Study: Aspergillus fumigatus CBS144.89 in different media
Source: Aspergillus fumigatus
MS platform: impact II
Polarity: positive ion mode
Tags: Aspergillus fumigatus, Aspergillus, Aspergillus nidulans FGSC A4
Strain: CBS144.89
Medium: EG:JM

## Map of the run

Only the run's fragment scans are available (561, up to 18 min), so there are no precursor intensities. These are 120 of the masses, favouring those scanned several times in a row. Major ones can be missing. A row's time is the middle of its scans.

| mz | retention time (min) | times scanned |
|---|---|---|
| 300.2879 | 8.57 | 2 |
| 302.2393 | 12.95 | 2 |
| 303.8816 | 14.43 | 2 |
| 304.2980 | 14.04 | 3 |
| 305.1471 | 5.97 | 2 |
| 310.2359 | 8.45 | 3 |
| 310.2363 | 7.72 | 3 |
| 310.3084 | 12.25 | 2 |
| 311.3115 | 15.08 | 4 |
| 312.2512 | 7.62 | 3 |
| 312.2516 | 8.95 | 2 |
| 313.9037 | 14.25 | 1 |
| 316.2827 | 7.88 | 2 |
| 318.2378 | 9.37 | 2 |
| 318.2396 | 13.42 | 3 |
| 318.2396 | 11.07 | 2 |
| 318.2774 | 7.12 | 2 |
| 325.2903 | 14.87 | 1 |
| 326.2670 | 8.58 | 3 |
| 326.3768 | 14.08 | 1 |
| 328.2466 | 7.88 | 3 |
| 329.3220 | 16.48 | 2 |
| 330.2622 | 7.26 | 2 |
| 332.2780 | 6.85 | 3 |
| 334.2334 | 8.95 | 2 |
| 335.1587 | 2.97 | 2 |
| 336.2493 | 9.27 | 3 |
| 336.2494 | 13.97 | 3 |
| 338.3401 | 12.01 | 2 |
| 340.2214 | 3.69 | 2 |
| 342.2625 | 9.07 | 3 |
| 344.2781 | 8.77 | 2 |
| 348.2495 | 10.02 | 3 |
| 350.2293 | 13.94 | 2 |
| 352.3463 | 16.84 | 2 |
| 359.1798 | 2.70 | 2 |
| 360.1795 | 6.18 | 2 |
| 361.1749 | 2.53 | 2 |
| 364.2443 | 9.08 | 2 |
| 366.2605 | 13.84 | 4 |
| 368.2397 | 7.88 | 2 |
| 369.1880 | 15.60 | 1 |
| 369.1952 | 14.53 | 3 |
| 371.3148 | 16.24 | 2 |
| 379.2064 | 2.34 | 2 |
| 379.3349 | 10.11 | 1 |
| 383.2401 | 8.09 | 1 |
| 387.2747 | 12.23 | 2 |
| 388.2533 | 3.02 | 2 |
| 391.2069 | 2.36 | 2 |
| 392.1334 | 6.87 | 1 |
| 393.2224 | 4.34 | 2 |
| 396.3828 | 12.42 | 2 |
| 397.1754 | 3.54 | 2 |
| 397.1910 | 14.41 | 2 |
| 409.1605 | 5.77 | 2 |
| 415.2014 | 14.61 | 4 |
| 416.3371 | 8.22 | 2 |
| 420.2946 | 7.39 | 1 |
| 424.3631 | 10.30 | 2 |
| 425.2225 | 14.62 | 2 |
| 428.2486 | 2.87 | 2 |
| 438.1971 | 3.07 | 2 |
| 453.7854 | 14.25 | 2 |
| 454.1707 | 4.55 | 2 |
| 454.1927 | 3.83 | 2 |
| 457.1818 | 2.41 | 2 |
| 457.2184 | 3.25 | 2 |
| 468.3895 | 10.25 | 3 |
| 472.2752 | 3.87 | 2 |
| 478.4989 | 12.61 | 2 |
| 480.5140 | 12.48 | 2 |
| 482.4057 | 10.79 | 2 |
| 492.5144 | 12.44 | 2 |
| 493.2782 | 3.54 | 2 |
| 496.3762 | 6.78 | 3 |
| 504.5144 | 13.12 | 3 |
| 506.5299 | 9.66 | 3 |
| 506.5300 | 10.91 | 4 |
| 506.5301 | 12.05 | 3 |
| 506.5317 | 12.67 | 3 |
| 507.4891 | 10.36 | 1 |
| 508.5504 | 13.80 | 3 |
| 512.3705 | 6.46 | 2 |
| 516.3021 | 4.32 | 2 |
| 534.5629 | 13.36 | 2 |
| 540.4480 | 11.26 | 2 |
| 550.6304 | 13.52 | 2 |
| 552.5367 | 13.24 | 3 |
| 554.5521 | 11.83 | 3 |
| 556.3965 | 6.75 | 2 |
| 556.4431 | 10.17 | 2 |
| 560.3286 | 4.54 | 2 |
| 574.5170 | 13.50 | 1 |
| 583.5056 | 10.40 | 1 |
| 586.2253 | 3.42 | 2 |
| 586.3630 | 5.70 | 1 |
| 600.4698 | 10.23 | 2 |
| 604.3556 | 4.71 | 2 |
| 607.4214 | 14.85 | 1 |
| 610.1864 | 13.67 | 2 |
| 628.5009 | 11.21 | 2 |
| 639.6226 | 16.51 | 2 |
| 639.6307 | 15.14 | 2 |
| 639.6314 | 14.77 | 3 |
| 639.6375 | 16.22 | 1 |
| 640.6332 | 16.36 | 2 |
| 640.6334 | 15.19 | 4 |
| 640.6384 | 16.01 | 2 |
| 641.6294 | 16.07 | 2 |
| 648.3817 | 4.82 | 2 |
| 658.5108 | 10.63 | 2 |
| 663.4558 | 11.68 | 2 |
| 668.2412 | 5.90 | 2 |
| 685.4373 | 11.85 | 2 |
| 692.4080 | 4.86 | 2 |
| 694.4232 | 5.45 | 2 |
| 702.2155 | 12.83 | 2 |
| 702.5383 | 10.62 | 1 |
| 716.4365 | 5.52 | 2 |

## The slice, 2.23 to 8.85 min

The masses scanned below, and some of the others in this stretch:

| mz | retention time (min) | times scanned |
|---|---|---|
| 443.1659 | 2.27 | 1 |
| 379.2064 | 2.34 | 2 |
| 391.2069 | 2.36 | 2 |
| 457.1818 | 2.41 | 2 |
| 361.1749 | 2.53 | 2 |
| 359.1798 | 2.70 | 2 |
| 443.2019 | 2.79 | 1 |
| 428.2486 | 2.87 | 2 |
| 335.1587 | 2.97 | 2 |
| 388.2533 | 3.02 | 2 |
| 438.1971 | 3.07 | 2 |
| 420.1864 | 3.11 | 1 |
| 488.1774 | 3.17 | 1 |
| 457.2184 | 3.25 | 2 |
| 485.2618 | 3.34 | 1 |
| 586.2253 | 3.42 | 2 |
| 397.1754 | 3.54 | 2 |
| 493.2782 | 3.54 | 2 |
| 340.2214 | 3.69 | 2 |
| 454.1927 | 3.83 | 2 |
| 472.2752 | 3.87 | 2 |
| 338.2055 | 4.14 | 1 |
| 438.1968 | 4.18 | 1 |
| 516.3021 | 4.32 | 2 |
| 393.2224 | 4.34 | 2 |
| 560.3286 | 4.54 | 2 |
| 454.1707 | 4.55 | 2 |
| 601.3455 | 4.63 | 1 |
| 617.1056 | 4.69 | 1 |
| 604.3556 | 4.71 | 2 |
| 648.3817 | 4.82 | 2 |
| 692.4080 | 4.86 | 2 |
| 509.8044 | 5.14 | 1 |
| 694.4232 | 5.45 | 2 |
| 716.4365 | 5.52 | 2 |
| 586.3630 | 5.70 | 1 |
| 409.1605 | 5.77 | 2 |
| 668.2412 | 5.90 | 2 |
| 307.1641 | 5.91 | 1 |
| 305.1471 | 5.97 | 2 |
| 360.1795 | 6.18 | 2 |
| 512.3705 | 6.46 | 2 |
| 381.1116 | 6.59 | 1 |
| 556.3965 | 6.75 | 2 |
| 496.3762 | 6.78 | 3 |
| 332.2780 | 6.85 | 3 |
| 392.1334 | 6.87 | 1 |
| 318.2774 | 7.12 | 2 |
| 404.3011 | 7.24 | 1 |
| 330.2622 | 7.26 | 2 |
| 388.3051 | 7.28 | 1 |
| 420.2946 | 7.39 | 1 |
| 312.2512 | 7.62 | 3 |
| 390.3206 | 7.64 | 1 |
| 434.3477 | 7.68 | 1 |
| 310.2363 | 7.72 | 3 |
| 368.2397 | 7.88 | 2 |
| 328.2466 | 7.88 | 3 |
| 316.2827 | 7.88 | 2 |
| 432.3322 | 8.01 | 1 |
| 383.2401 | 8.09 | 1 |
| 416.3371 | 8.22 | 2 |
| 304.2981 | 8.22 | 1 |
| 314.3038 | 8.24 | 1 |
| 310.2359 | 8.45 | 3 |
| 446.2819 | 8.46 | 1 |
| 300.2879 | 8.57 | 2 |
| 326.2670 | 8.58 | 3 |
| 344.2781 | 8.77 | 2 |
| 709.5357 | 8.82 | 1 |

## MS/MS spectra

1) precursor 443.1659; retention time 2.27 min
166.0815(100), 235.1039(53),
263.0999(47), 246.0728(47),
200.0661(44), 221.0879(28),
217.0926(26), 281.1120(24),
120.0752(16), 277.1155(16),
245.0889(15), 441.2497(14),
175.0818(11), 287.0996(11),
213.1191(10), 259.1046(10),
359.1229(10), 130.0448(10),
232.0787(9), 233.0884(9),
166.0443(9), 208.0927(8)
Likely formula C19H26N2O10 ([M+H]+, ion C19H27N2O10+).

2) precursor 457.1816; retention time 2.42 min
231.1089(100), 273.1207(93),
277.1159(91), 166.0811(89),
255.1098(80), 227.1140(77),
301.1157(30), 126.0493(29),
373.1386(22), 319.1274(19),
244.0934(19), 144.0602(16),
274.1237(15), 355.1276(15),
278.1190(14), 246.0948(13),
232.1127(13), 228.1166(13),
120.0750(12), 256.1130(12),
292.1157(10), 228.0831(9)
Likely formula C20H28N2O10 ([M+H]+, ion C20H29N2O10+).

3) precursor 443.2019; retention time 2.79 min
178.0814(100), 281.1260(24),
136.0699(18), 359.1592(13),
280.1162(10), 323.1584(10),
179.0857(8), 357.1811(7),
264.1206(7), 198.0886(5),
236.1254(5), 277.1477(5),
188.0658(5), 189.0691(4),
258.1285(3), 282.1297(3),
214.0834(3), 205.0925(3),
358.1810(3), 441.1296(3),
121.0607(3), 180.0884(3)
Tentative composition C20H31N2O9+. A better scan would help confirm this. Some main peaks are unassigned, so the spectrum may be mixed.

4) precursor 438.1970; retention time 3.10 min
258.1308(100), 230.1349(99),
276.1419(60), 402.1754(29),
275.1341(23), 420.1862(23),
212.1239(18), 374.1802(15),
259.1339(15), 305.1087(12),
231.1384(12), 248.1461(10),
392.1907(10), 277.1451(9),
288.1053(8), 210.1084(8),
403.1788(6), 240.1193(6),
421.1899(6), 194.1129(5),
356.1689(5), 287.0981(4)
Likely formula C18H31NO11 ([M+H]+, ion C18H32NO11+).

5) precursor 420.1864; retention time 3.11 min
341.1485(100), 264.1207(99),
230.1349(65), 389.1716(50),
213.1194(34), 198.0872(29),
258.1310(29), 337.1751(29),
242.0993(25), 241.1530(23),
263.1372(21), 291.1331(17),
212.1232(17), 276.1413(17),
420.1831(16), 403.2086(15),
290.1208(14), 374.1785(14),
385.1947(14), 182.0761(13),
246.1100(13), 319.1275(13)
The ion is C18H30NO10+. Another ion of the same compound would help confirm this.

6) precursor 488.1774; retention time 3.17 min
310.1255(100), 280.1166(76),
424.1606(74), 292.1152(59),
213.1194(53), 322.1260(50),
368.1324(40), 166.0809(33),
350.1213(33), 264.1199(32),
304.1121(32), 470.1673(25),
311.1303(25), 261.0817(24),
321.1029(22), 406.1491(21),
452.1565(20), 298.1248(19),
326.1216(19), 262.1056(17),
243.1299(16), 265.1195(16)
Tentative composition C21H30NO12+. Confidence 0.80.
Peaks:
- 261.0817 C7H17O10+
- 321.1029 C9H21O12+
- 350.1213 C14H22O10+•
- 406.1491 C20H24NO8+
- 424.1606 C20H26NO9+

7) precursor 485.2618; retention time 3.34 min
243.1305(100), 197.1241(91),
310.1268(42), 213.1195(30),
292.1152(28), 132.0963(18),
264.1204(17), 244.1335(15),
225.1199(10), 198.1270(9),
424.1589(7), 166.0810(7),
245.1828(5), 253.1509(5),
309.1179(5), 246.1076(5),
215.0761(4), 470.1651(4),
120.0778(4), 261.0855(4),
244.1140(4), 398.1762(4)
Tentative composition C22H37N4O8+. The call may need more than this one scan. Confidence 0.54.
Peaks:
- 197.1241 C5H17N4O4+
- 213.1195 C5H17N4O5+
- 215.0761 C6H15O8+
- 225.1199 C6H17N4O5+
- 243.1305 C6H19N4O6+
- 246.1076 C9H16N3O5+
- 253.1509 C8H21N4O5+
- 310.1268 C13H18N4O5+•

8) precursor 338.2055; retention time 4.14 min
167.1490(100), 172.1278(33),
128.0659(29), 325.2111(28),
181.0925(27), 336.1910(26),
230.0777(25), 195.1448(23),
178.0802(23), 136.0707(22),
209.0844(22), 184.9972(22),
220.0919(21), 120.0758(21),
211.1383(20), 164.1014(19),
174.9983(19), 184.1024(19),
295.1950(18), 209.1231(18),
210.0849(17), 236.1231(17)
Tentative composition C15H29N3NaO4+. The call may need more than this one scan.

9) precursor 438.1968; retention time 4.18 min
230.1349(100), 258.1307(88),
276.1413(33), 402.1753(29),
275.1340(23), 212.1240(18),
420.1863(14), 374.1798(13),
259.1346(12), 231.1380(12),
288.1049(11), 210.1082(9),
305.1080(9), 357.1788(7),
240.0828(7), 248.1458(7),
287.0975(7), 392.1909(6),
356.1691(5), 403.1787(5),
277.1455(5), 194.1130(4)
Likely formula C18H31NO11 ([M+H]+, ion C18H32NO11+).

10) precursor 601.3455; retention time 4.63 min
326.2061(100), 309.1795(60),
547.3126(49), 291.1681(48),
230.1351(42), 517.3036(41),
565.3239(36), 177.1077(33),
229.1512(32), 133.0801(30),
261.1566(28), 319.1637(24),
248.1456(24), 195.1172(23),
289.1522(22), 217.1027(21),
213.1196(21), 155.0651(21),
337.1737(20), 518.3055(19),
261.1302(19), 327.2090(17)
Tentative composition C28H49N4O10+.

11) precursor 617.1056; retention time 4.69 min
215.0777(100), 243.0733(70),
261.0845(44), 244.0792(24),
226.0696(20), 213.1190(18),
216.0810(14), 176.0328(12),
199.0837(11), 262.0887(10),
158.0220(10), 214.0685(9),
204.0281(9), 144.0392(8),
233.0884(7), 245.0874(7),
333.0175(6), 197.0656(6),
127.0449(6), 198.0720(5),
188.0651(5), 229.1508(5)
Likely formula C29H21FN6O5S2 ([M+H]+, ion C29H22FN6O5S2+).

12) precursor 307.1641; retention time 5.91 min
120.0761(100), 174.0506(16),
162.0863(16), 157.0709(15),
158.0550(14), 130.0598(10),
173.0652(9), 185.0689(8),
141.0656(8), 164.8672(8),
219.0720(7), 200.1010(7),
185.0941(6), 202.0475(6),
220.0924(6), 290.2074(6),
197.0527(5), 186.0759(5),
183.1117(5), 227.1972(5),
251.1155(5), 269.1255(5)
Tentative composition C16H23N2O4+. Some main peaks are unassigned, so the spectrum may be mixed.

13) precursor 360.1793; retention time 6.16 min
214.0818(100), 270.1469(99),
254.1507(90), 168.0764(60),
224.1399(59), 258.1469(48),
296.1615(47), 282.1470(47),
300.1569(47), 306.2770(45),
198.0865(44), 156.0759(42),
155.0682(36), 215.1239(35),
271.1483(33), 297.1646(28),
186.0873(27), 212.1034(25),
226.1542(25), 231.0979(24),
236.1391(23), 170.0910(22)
Likely formula C20H25NO5 ([M+H]+, ion C20H26NO5+).

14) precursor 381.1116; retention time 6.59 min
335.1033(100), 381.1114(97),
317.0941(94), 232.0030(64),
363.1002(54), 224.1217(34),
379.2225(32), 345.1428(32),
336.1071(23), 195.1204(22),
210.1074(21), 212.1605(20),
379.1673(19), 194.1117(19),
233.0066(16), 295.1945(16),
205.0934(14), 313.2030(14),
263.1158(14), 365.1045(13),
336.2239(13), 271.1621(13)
Tentative composition C17H21N2O6S+.

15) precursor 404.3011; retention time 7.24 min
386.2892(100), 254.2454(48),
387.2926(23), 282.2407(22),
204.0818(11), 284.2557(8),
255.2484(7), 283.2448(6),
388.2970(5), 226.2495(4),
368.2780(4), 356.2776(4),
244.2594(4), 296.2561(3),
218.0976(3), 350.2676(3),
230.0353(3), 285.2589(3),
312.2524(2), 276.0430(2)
Tentative composition C21H42NO6+.

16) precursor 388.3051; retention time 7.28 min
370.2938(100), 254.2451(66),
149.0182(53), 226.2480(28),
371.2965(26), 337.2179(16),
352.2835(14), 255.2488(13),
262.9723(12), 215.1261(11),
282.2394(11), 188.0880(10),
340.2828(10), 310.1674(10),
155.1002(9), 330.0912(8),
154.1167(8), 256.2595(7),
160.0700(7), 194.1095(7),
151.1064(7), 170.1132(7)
Tentative composition C21H42NO5+.

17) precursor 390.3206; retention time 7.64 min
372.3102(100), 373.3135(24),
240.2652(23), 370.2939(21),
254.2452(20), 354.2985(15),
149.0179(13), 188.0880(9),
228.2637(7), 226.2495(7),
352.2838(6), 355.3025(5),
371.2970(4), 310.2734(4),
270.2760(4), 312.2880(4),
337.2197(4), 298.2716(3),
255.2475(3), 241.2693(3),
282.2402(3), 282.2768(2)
Likely formula C21H43NO5 ([M+H]+, ion C21H44NO5+).

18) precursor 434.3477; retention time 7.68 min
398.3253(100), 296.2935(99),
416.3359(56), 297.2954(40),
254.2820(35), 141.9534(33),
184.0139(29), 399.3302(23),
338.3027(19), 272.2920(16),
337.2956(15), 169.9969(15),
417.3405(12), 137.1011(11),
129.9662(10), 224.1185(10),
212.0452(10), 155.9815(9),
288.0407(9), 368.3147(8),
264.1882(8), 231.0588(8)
Tentative composition C23H48NO6+.

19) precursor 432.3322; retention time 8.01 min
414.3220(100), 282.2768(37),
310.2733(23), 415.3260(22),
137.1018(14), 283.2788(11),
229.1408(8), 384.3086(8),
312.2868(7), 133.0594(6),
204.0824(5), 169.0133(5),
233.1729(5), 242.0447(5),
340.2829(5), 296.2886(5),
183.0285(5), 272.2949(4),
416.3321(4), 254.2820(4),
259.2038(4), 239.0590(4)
Tentative composition C23H46NO6+. Confidence 0.67.
Peaks:
- 272.2949 C17H38NO+
- 310.2733 C19H36NO2+
- 414.3220 C23H44NO5+

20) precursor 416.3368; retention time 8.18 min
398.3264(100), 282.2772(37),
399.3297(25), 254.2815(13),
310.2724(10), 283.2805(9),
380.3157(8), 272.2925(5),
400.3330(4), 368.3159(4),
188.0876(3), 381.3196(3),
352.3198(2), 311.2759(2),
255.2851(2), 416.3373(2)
Tentative composition C23H46NO5+. Confidence 0.68.
Peaks:
- 380.3157 C23H42NO3+
- 398.3264 C23H44NO4+
- 416.3373 C23H46NO5+ (precursor)

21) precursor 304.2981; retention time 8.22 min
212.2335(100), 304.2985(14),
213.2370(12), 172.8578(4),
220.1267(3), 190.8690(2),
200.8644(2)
Tentative composition C21H38N+. A better scan would help confirm this. Some main peaks are unassigned, so the spectrum may be mixed.

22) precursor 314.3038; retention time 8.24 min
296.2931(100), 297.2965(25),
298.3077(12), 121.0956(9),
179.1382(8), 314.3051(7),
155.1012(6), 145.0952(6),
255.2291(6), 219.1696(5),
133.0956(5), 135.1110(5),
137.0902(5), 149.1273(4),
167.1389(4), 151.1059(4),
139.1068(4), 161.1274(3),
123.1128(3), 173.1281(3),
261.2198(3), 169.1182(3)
Tentative composition C19H40NO2+.

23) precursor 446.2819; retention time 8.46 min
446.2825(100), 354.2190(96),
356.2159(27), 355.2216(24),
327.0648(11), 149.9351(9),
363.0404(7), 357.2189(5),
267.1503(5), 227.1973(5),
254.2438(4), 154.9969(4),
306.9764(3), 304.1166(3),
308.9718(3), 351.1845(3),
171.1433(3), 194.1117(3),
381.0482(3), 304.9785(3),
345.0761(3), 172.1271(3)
Tentative composition C27H41ClNO2+. Confidence 0.58.
Peaks:
- 267.1503 C16H24ClO+
- 354.2190 C20H33ClNO2+
- 446.2825 C27H41ClNO2+ (precursor)
Candidates for C27H41ClNO2 [M]+, with the chance of each:
- Strepthonium A, CC(C)(C)CC(C)(C)c1ccc(OCCOCC[N+](C)(C)Cc2ccccc2)c(Cl)c1 (26%)
- not listed (74%)

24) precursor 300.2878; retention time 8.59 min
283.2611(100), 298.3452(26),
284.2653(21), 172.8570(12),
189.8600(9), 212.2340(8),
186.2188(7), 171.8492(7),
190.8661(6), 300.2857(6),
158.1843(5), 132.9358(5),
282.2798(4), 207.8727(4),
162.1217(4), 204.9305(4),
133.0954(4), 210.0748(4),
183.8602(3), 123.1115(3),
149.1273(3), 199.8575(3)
Tentative composition C18H38NO2+. A better scan would help confirm this.

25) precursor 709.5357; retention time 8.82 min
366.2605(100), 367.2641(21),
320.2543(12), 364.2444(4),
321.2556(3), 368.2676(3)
Tentative composition C38H74N2NaO8+. Confidence 0.54.
Peaks:
- 366.2605 C19H37NNaO4+

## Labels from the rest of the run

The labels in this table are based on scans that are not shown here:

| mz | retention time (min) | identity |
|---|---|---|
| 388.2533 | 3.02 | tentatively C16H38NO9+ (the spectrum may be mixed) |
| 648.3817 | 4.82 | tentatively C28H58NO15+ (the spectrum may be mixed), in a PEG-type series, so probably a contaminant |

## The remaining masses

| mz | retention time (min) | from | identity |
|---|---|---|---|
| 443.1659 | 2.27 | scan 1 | probably C19H26N2O10 [M+H]+ |
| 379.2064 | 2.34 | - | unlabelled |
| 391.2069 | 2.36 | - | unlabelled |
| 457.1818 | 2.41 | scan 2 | probably C20H28N2O10 [M+H]+ |
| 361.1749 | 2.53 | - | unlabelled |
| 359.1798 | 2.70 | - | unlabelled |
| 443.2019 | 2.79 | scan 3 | tentatively C20H31N2O9+ (the spectrum may be mixed) |
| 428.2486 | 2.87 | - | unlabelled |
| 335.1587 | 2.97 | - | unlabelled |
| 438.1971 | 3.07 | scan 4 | probably C18H31NO11 [M+H]+ |
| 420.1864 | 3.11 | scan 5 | probably C18H30NO10+ |
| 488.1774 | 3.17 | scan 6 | tentatively C21H30NO12+ |
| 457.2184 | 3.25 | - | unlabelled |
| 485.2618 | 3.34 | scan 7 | tentatively C22H37N4O8+ |
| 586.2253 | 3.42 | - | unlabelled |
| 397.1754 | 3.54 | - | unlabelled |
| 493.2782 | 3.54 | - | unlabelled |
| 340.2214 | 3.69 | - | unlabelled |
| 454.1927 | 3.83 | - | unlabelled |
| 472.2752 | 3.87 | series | probably an ethoxylated polymer, one of a series 44.026 Da apart in neutral mass |
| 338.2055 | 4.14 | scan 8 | tentatively C15H29N3NaO4+ |
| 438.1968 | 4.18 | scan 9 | probably C18H31NO11 [M+H]+ |
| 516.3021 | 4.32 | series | probably an ethoxylated polymer, one of a series 44.026 Da apart in neutral mass |
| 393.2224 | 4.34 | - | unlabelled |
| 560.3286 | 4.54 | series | probably an ethoxylated polymer, one of a series 44.026 Da apart in neutral mass |
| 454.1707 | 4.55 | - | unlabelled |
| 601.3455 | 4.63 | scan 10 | tentatively C28H49N4O10+ |
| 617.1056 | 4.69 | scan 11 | probably C29H21FN6O5S2 [M+H]+ |
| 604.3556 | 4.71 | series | probably an ethoxylated polymer, one of a series 44.026 Da apart in neutral mass |
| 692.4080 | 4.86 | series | probably an ethoxylated polymer, one of a series 44.026 Da apart in neutral mass |
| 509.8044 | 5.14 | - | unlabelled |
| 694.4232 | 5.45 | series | probably an ethoxylated polymer, one of a series 44.026 Da apart in neutral mass |
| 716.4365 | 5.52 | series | probably an ethoxylated polymer, one of a series 44.026 Da apart in neutral mass |
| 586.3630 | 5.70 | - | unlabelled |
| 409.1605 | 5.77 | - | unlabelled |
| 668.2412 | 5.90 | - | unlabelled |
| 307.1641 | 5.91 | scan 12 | tentatively C16H23N2O4+ (the spectrum may be mixed) |
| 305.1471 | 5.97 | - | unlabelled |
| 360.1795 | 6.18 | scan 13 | probably C20H25NO5 [M+H]+ |
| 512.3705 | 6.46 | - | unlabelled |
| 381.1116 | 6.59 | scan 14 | tentatively C17H21N2O6S+ |
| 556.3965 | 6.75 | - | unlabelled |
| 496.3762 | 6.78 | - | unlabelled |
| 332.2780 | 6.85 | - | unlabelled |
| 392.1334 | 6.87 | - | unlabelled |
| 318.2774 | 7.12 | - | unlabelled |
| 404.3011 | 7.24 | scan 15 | tentatively C21H42NO6+ |
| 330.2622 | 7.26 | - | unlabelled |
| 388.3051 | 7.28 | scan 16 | tentatively C21H42NO5+ |
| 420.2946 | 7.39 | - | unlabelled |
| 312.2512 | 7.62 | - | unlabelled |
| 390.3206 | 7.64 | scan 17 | probably C21H43NO5 [M+H]+ |
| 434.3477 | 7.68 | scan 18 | tentatively C23H48NO6+ |
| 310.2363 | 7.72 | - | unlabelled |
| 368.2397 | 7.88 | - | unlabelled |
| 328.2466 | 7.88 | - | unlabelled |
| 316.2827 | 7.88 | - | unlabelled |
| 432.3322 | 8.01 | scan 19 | tentatively C23H46NO6+ |
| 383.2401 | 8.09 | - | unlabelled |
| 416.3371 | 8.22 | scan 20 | tentatively C23H46NO5+ |
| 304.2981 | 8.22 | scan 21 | tentatively C21H38N+ (the spectrum may be mixed) |
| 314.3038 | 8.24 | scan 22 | tentatively C19H40NO2+ |
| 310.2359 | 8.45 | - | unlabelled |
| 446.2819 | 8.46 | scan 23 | tentatively C27H41ClNO2+ |
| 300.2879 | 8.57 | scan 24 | tentatively C18H38NO2+ |
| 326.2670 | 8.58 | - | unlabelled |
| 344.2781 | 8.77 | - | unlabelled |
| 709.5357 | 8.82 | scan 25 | tentatively C38H74N2NaO8+ |